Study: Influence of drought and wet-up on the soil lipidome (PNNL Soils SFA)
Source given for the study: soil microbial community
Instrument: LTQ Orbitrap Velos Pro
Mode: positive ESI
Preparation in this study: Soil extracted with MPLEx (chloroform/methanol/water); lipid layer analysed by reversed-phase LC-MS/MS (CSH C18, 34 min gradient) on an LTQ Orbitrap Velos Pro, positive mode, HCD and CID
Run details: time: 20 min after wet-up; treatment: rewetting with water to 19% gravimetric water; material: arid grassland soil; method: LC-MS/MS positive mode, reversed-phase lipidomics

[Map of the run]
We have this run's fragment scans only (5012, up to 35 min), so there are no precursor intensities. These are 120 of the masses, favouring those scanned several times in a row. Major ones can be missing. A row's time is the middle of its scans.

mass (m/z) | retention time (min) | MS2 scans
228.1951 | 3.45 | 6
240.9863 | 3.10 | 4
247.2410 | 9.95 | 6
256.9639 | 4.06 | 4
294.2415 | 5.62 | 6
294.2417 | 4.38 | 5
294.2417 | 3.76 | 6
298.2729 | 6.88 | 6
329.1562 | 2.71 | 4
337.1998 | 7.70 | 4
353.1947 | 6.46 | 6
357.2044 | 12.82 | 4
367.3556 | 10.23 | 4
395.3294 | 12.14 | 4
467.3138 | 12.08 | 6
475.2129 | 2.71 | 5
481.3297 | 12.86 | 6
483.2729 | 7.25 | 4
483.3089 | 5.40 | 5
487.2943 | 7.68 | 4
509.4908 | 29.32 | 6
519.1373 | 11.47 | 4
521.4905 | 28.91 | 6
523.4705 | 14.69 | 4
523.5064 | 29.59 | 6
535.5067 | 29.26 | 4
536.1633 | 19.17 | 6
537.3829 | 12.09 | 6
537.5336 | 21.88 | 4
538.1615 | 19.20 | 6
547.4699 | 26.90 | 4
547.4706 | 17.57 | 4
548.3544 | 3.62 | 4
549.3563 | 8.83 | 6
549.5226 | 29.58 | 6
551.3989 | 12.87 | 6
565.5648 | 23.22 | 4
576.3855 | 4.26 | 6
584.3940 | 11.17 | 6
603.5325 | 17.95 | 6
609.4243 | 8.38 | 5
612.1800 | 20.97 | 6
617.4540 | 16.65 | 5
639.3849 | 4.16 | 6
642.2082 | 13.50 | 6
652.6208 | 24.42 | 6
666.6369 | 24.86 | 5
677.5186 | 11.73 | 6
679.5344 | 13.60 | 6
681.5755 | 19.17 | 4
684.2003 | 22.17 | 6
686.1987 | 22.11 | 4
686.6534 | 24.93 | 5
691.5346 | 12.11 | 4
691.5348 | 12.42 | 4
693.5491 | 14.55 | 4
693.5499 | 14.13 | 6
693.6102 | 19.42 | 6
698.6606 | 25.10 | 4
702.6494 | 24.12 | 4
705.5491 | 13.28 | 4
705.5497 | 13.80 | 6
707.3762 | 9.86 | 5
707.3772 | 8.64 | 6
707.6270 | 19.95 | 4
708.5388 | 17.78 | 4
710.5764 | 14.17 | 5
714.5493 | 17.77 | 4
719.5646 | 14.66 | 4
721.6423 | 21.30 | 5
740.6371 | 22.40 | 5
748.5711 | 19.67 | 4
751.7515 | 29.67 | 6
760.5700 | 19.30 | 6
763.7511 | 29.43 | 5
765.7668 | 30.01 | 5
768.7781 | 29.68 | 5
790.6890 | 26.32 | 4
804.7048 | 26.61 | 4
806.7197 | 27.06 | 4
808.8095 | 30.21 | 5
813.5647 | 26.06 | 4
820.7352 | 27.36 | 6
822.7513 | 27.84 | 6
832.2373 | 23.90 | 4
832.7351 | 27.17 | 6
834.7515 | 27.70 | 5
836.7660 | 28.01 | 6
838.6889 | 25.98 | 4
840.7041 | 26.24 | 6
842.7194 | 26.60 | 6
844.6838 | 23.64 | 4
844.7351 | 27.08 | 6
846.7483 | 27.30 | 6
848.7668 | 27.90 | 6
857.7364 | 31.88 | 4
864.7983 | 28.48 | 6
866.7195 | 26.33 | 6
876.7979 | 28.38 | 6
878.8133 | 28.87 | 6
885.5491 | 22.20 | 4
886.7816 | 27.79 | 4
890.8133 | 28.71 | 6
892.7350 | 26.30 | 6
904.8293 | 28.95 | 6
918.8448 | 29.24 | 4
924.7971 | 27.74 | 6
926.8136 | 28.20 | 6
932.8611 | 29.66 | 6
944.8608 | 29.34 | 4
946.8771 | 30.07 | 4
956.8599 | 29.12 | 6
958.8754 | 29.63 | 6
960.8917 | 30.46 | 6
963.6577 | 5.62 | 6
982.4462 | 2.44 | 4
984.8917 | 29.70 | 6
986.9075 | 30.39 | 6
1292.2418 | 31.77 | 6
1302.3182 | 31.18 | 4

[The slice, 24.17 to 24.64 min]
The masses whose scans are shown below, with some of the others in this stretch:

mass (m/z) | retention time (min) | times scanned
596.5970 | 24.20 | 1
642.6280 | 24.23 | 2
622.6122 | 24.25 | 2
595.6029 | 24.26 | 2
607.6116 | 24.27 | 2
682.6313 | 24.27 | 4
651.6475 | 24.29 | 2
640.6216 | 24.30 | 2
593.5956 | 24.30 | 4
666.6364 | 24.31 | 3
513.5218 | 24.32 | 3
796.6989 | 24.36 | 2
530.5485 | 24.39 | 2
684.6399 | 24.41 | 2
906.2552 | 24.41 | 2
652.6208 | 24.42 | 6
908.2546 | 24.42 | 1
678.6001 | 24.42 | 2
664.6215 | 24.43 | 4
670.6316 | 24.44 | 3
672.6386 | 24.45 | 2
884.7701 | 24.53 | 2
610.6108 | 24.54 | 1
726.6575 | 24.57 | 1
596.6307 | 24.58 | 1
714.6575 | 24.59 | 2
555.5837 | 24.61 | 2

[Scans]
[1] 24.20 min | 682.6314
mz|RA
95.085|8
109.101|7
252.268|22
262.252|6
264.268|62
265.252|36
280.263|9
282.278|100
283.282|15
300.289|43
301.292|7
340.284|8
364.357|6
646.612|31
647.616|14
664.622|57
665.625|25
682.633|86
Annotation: Ion formula C42H84NO5+; adduct and structure open. Class: Sphingolipids.
Peak assignments: 95.085: C7H11+ | 109.101: C8H13+ | 252.268: C17H34N+ | 262.252: C18H32N+ | 264.268: C18H34N+ | 265.252: C18H33O+ | 280.263: C18H34NO+ | 282.278: C18H36NO+ | 300.289: C18H38NO2+ | 340.284: C20H38NO3+ | 364.357: C24H46NO+ | 646.612: C42H80NO3+ (loss of 2 H2O) | 664.622: C42H82NO4+ (loss of H2O) | 682.633: C42H84NO5+ precursor

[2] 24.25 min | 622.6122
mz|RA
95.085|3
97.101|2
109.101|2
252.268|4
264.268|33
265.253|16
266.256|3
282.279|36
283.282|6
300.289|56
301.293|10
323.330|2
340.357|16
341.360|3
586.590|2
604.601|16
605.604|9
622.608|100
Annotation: Lipid: Cer 18:1;O2/22:0 (C40H79NO3, [M+H]+).
Peak assignments: 95.085: C7H11+ | 109.101: C8H13+ | 252.268: C17H34N+ | 264.268: C18H34N+ | 265.253: C18H33O+ | 282.279: C18H36NO+ | 300.289: C18H38NO2+ | 340.357: C22H46NO+ | 604.601: C40H78NO2+ (loss of H2O) | 622.608: C40H80NO3+ precursor

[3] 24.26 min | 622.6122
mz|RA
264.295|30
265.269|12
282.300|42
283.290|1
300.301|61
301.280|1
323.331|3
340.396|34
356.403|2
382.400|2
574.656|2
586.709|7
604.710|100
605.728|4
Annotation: Tentative composition C40H80NO3+. Another ion of the same compound would help confirm this.

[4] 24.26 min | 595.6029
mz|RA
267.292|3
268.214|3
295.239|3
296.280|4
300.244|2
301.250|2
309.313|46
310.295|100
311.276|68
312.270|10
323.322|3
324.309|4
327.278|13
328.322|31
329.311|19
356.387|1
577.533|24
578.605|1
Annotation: Tentative composition C38H77N2O2+. What was isolated is the M+2 isotope of that ion.

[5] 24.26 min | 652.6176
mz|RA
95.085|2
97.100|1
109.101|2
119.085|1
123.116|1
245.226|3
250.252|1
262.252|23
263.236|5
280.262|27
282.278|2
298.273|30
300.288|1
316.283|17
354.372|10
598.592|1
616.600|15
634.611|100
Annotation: Ion C41H82NO4+, likely [M+H]+ of C41H81NO4; structure open. Class: Sphingolipids.
Peak assignments: 262.252: C18H32N+ | 263.236: C18H31O+ | 280.262: C18H34NO+ | 298.273: C18H36NO2+ | 316.283: C18H38NO3+ | 354.372: C23H48NO+ | 616.600: C41H78NO2+ (loss of 2 H2O) | 634.611: C41H80NO3+ (loss of H2O)

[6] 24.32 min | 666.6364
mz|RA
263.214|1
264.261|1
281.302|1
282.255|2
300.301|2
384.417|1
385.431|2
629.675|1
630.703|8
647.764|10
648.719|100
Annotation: Ion formula C42H84NO4+; adduct and structure open. This scan alone may not settle the call. Much of the strong signal is not assigned to this ion.

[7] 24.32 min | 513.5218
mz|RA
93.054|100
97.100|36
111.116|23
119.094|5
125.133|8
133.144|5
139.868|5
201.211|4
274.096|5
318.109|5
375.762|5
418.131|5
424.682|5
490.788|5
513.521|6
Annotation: Tentatively the lipid MG O-30:0 (C33H68O3, [M+H]+).
Peak assignments: 93.054: C3H9O3+ | 97.100: C7H13+ | 111.116: C8H15+ | 125.133: C9H17+ | 513.521: C33H69O3+ precursor

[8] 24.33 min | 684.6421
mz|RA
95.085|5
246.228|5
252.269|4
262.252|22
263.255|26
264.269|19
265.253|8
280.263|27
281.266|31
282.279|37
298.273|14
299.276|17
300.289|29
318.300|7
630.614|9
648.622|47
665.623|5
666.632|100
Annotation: Losses from the precursor: H2O to 666.632, 2 H2O to 648.622. By mass alone: 95.085 C7H11+.

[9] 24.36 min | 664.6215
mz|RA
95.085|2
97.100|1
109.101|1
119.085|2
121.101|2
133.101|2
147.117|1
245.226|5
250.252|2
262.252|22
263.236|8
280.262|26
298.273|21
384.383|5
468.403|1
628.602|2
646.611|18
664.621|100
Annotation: Ion formula C42H82NO4+; adduct and structure open. Class: Fatty Acyls.
Peak assignments: 95.085: C7H11+ | 97.100: C7H13+ | 109.101: C8H13+ | 119.085: C9H11+ | 121.101: C9H13+ | 133.101: C10H13+ | 147.117: C11H15+ | 245.226: C18H29+ | 250.252: C17H32N+ | 262.252: C18H32N+ | 263.236: C18H31O+ | 280.262: C18H34NO+ | 298.273: C18H36NO2+ | 384.383: C24H50NO2+ | 468.403: C28H54NO4+ (loss of C14H28) | 628.602: C42H78NO2+ (loss of 2 H2O) | 646.611: C42H80NO3+ (loss of H2O) | 664.621: C42H82NO4+ precursor

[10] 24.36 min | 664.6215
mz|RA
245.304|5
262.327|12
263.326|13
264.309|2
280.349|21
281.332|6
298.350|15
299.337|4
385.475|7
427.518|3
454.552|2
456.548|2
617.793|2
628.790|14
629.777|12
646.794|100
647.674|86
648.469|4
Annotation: Ion formula C42H82NO4+; adduct and structure open. This scan alone may not settle the call. Much of the strong signal is not assigned to this ion.

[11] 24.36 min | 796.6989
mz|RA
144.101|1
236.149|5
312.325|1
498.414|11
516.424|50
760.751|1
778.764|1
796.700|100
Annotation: Fragments are those of a DGTS or DGTA betaine lipid. Mass fits DGTS 38:0, C48H93NO7, as [M+H]+.
Peak assignments: 236.149: C10H22NO5+ | 498.414: C29H56NO5+ | 516.424: C29H58NO6+ | 796.700: C48H94NO7+ precursor

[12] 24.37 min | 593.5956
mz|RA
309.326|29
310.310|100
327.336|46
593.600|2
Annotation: Likely CCCCCCCCCCCCCCCCCC(=O)NCCNC(=O)CCCCCCCCCCCCCCCCC or a close isomer (C38H76N2O2, [M+H]+). Class: Fatty Acyls.
Peak assignments: 309.326: C20H41N2+ | 310.310: C20H40NO+ | 327.336: C20H43N2O+ | 593.600: C38H77N2O2+ precursor

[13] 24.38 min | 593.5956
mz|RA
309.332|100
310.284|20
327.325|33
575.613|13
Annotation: Tentative composition C38H77N2O2+. This scan alone may not settle the call. Much of the strong signal is not assigned to this ion.

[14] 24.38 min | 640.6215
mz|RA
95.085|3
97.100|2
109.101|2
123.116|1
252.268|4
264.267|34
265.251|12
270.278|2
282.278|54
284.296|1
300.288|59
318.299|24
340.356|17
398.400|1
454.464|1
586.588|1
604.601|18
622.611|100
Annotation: Likely the lipid Cer 40:0;O3 (C40H81NO4, [M+H]+).
Peak assignments: 252.268: C17H34N+ | 264.267: C18H34N+ | 265.251: C18H33O+ | 282.278: C18H36NO+ | 300.288: C18H38NO2+ | 318.299: C18H40NO3+ | 340.356: C22H46NO+ | 604.601: C40H78NO2+ (loss of 2 H2O) | 622.611: C40H80NO3+ (loss of H2O)

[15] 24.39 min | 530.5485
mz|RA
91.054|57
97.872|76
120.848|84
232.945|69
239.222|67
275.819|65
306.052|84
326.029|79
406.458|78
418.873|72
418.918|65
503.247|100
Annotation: Tentative composition C33H72NO3+. Another ion of the same compound would help confirm this.

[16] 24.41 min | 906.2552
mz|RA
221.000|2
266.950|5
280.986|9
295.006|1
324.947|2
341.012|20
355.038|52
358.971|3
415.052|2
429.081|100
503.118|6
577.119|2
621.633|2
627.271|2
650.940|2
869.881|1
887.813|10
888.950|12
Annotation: Likely siloxane background ion. This scan alone may not settle the call.

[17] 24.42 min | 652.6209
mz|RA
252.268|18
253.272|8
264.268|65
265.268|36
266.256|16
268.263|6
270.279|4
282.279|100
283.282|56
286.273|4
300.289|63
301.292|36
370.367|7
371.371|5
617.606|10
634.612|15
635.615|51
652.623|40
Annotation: Tentatively the lipid Cer 41:1;O3 (C41H81NO4, [M+H]+).
Peak assignments: 252.268: C17H34N+ | 264.268: C18H34N+ | 268.263: C17H34NO+ | 270.279: C17H36NO+ | 282.279: C18H36NO+ | 300.289: C18H38NO2+ | 370.367: C23H48NO2+ | 634.612: C41H80NO3+ (loss of H2O) | 652.623: C41H82NO4+ precursor

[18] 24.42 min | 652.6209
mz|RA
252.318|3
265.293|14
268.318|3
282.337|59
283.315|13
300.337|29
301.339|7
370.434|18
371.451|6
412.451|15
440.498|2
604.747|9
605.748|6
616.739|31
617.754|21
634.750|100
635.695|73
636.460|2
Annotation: Tentative composition C41H82NO4+. Much of the strong signal is not assigned to this ion.

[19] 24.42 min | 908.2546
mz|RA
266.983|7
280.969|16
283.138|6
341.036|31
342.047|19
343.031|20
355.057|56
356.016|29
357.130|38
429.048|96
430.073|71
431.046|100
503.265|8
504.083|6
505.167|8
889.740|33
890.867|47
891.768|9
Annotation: Likely siloxane background ion. This scan alone may not settle the call.

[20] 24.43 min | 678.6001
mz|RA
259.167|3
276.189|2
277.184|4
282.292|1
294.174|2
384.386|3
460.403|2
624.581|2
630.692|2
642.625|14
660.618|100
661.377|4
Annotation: Tentative composition C42H80NO5+. This scan alone may not settle the call. Much of the strong signal is not assigned to this ion.

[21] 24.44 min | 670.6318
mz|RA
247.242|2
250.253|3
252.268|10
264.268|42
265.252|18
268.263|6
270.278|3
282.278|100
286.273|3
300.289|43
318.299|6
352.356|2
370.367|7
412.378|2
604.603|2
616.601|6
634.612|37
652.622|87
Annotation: Ion C41H84NO5+, likely [M+H]+ of C41H83NO5; structure open.
Peak assignments: 252.268: C17H34N+ | 264.268: C18H34N+ | 265.252: C18H33O+ | 268.263: C17H34NO+ | 282.278: C18H36NO+ | 300.289: C18H38NO2+ | 318.299: C18H40NO3+ | 370.367: C23H48NO2+ | 616.601: C41H78NO2+ (loss of 3 H2O) | 634.612: C41H80NO3+ (loss of 2 H2O) | 652.622: C41H82NO4+ (loss of H2O)

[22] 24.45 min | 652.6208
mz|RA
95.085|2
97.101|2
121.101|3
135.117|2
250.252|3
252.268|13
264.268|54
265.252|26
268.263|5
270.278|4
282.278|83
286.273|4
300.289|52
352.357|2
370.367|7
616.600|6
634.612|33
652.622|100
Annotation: Ion formula C41H82NO4+; adduct and structure open.
Peak assignments: 250.252: C17H32N+ | 252.268: C17H34N+ | 264.268: C18H34N+ | 265.252: C18H33O+ | 268.263: C17H34NO+ | 270.278: C17H36NO+ | 282.278: C18H36NO+ | 286.273: C17H36NO2+ | 300.289: C18H38NO2+ | 370.367: C23H48NO2+ | 616.600: C41H78NO2+ (loss of 2 H2O) | 634.612: C41H80NO3+ (loss of H2O) | 652.622: C41H82NO4+ precursor

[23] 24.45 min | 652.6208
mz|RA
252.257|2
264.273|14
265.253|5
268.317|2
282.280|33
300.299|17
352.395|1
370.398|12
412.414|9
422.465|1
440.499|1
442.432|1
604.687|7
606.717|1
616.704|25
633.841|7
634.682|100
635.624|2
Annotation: Tentative composition C41H82NO4+. Much of the strong signal is not assigned to this ion.

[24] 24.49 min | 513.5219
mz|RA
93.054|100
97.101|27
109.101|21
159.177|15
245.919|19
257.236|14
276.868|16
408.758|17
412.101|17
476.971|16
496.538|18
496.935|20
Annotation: Ion formula C33H69O3+; adduct and structure open. This scan alone may not settle the call.

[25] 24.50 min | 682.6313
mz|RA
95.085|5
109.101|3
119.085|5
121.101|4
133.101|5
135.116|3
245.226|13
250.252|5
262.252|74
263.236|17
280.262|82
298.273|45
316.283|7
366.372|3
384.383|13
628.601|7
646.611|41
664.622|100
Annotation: Ion C42H84NO5+, likely [M+H]+ of C42H83NO5; structure open. Class: Sphingolipids.
Peak assignments: 95.085: C7H11+ | 119.085: C9H11+ | 133.101: C10H13+ | 245.226: C18H29+ | 250.252: C17H32N+ | 262.252: C18H32N+ | 263.236: C18H31O+ | 280.262: C18H34NO+ | 298.273: C18H36NO2+ | 316.283: C18H38NO3+ | 384.383: C24H50NO2+ | 628.601: C42H78NO2+ (loss of 3 H2O) | 646.611: C42H80NO3+ (loss of 2 H2O) | 664.622: C42H82NO4+ (loss of H2O)

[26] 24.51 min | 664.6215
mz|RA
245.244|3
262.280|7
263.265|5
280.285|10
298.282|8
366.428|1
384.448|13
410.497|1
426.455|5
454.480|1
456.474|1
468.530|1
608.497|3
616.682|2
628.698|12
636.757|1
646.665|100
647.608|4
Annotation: Ion formula C42H82NO4+; adduct and structure open. This scan alone may not settle the call. Much of the strong signal is not assigned to this ion.

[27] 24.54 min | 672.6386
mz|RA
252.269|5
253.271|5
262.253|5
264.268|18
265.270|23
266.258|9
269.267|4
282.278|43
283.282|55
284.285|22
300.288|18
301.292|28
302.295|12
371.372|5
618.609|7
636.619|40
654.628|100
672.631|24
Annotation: Tentative composition C41H84NO5+. What was isolated is the M+2 isotope of that ion.

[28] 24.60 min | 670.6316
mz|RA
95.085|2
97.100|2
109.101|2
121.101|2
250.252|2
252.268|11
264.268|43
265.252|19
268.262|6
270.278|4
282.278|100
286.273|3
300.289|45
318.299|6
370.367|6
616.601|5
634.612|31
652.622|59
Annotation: Ion C41H84NO5+, likely [M+H]+ of C41H83NO5; structure open.
Peak assignments: 252.268: C17H34N+ | 264.268: C18H34N+ | 265.252: C18H33O+ | 268.262: C17H34NO+ | 270.278: C17H36NO+ | 282.278: C18H36NO+ | 300.289: C18H38NO2+ | 318.299: C18H40NO3+ | 370.367: C23H48NO2+ | 616.601: C41H78NO2+ (loss of 3 H2O) | 634.612: C41H80NO3+ (loss of 2 H2O) | 652.622: C41H82NO4+ (loss of H2O)

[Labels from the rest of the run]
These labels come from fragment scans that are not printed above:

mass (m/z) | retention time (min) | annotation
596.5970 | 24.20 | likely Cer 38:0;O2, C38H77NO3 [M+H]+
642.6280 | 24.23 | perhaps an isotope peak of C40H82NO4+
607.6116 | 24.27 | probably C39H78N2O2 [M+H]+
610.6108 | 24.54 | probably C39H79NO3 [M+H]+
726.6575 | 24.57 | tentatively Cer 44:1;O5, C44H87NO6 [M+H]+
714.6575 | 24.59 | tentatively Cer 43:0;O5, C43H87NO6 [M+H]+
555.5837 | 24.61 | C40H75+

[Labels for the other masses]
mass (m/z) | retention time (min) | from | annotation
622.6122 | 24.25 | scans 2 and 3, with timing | Cer 18:1;O2/22:0, C40H79NO3 [M+H]+, though it may just be [M+H-H2O]+ of the molecule that gives 640.6216 (likely Cer 40:0;O3)
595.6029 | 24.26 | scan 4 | perhaps an isotope peak of C38H77N2O2+
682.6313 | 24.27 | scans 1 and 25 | probably C42H83NO5 [M+H]+
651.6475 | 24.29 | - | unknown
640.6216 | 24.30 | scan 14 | likely Cer 40:0;O3, C40H81NO4 [M+H]+
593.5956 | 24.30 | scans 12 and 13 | likely CCCCCCCCCCCCCCCCCC(=O)NCCNC(=O)CCCCCCCCCCCCCCCCC or an isomer, C38H76N2O2 [M+H]+, usually a lab contaminant
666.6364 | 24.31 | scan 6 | probably C42H84NO4+ (the spectrum may be mixed)
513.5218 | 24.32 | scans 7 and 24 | tentatively MG O-30:0, C33H68O3 [M+H]+
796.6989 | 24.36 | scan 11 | DGTS 38:0, C48H93NO7 [M+H]+
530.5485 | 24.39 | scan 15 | tentatively C33H72NO3+
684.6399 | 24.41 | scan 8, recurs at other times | unknown (perhaps background, or a peak's tail)
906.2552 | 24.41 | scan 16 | probably a siloxane background ion
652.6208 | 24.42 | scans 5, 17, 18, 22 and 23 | tentatively Cer 41:1;O3, C41H81NO4 [M+H]+
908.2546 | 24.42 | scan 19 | probably a siloxane background ion
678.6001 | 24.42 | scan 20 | tentatively C42H80NO5+ (the spectrum may be mixed)
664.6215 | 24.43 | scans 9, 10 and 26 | C42H82NO4+
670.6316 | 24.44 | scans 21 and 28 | probably C41H83NO5 [M+H]+
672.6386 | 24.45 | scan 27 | perhaps an isotope peak of C41H84NO5+
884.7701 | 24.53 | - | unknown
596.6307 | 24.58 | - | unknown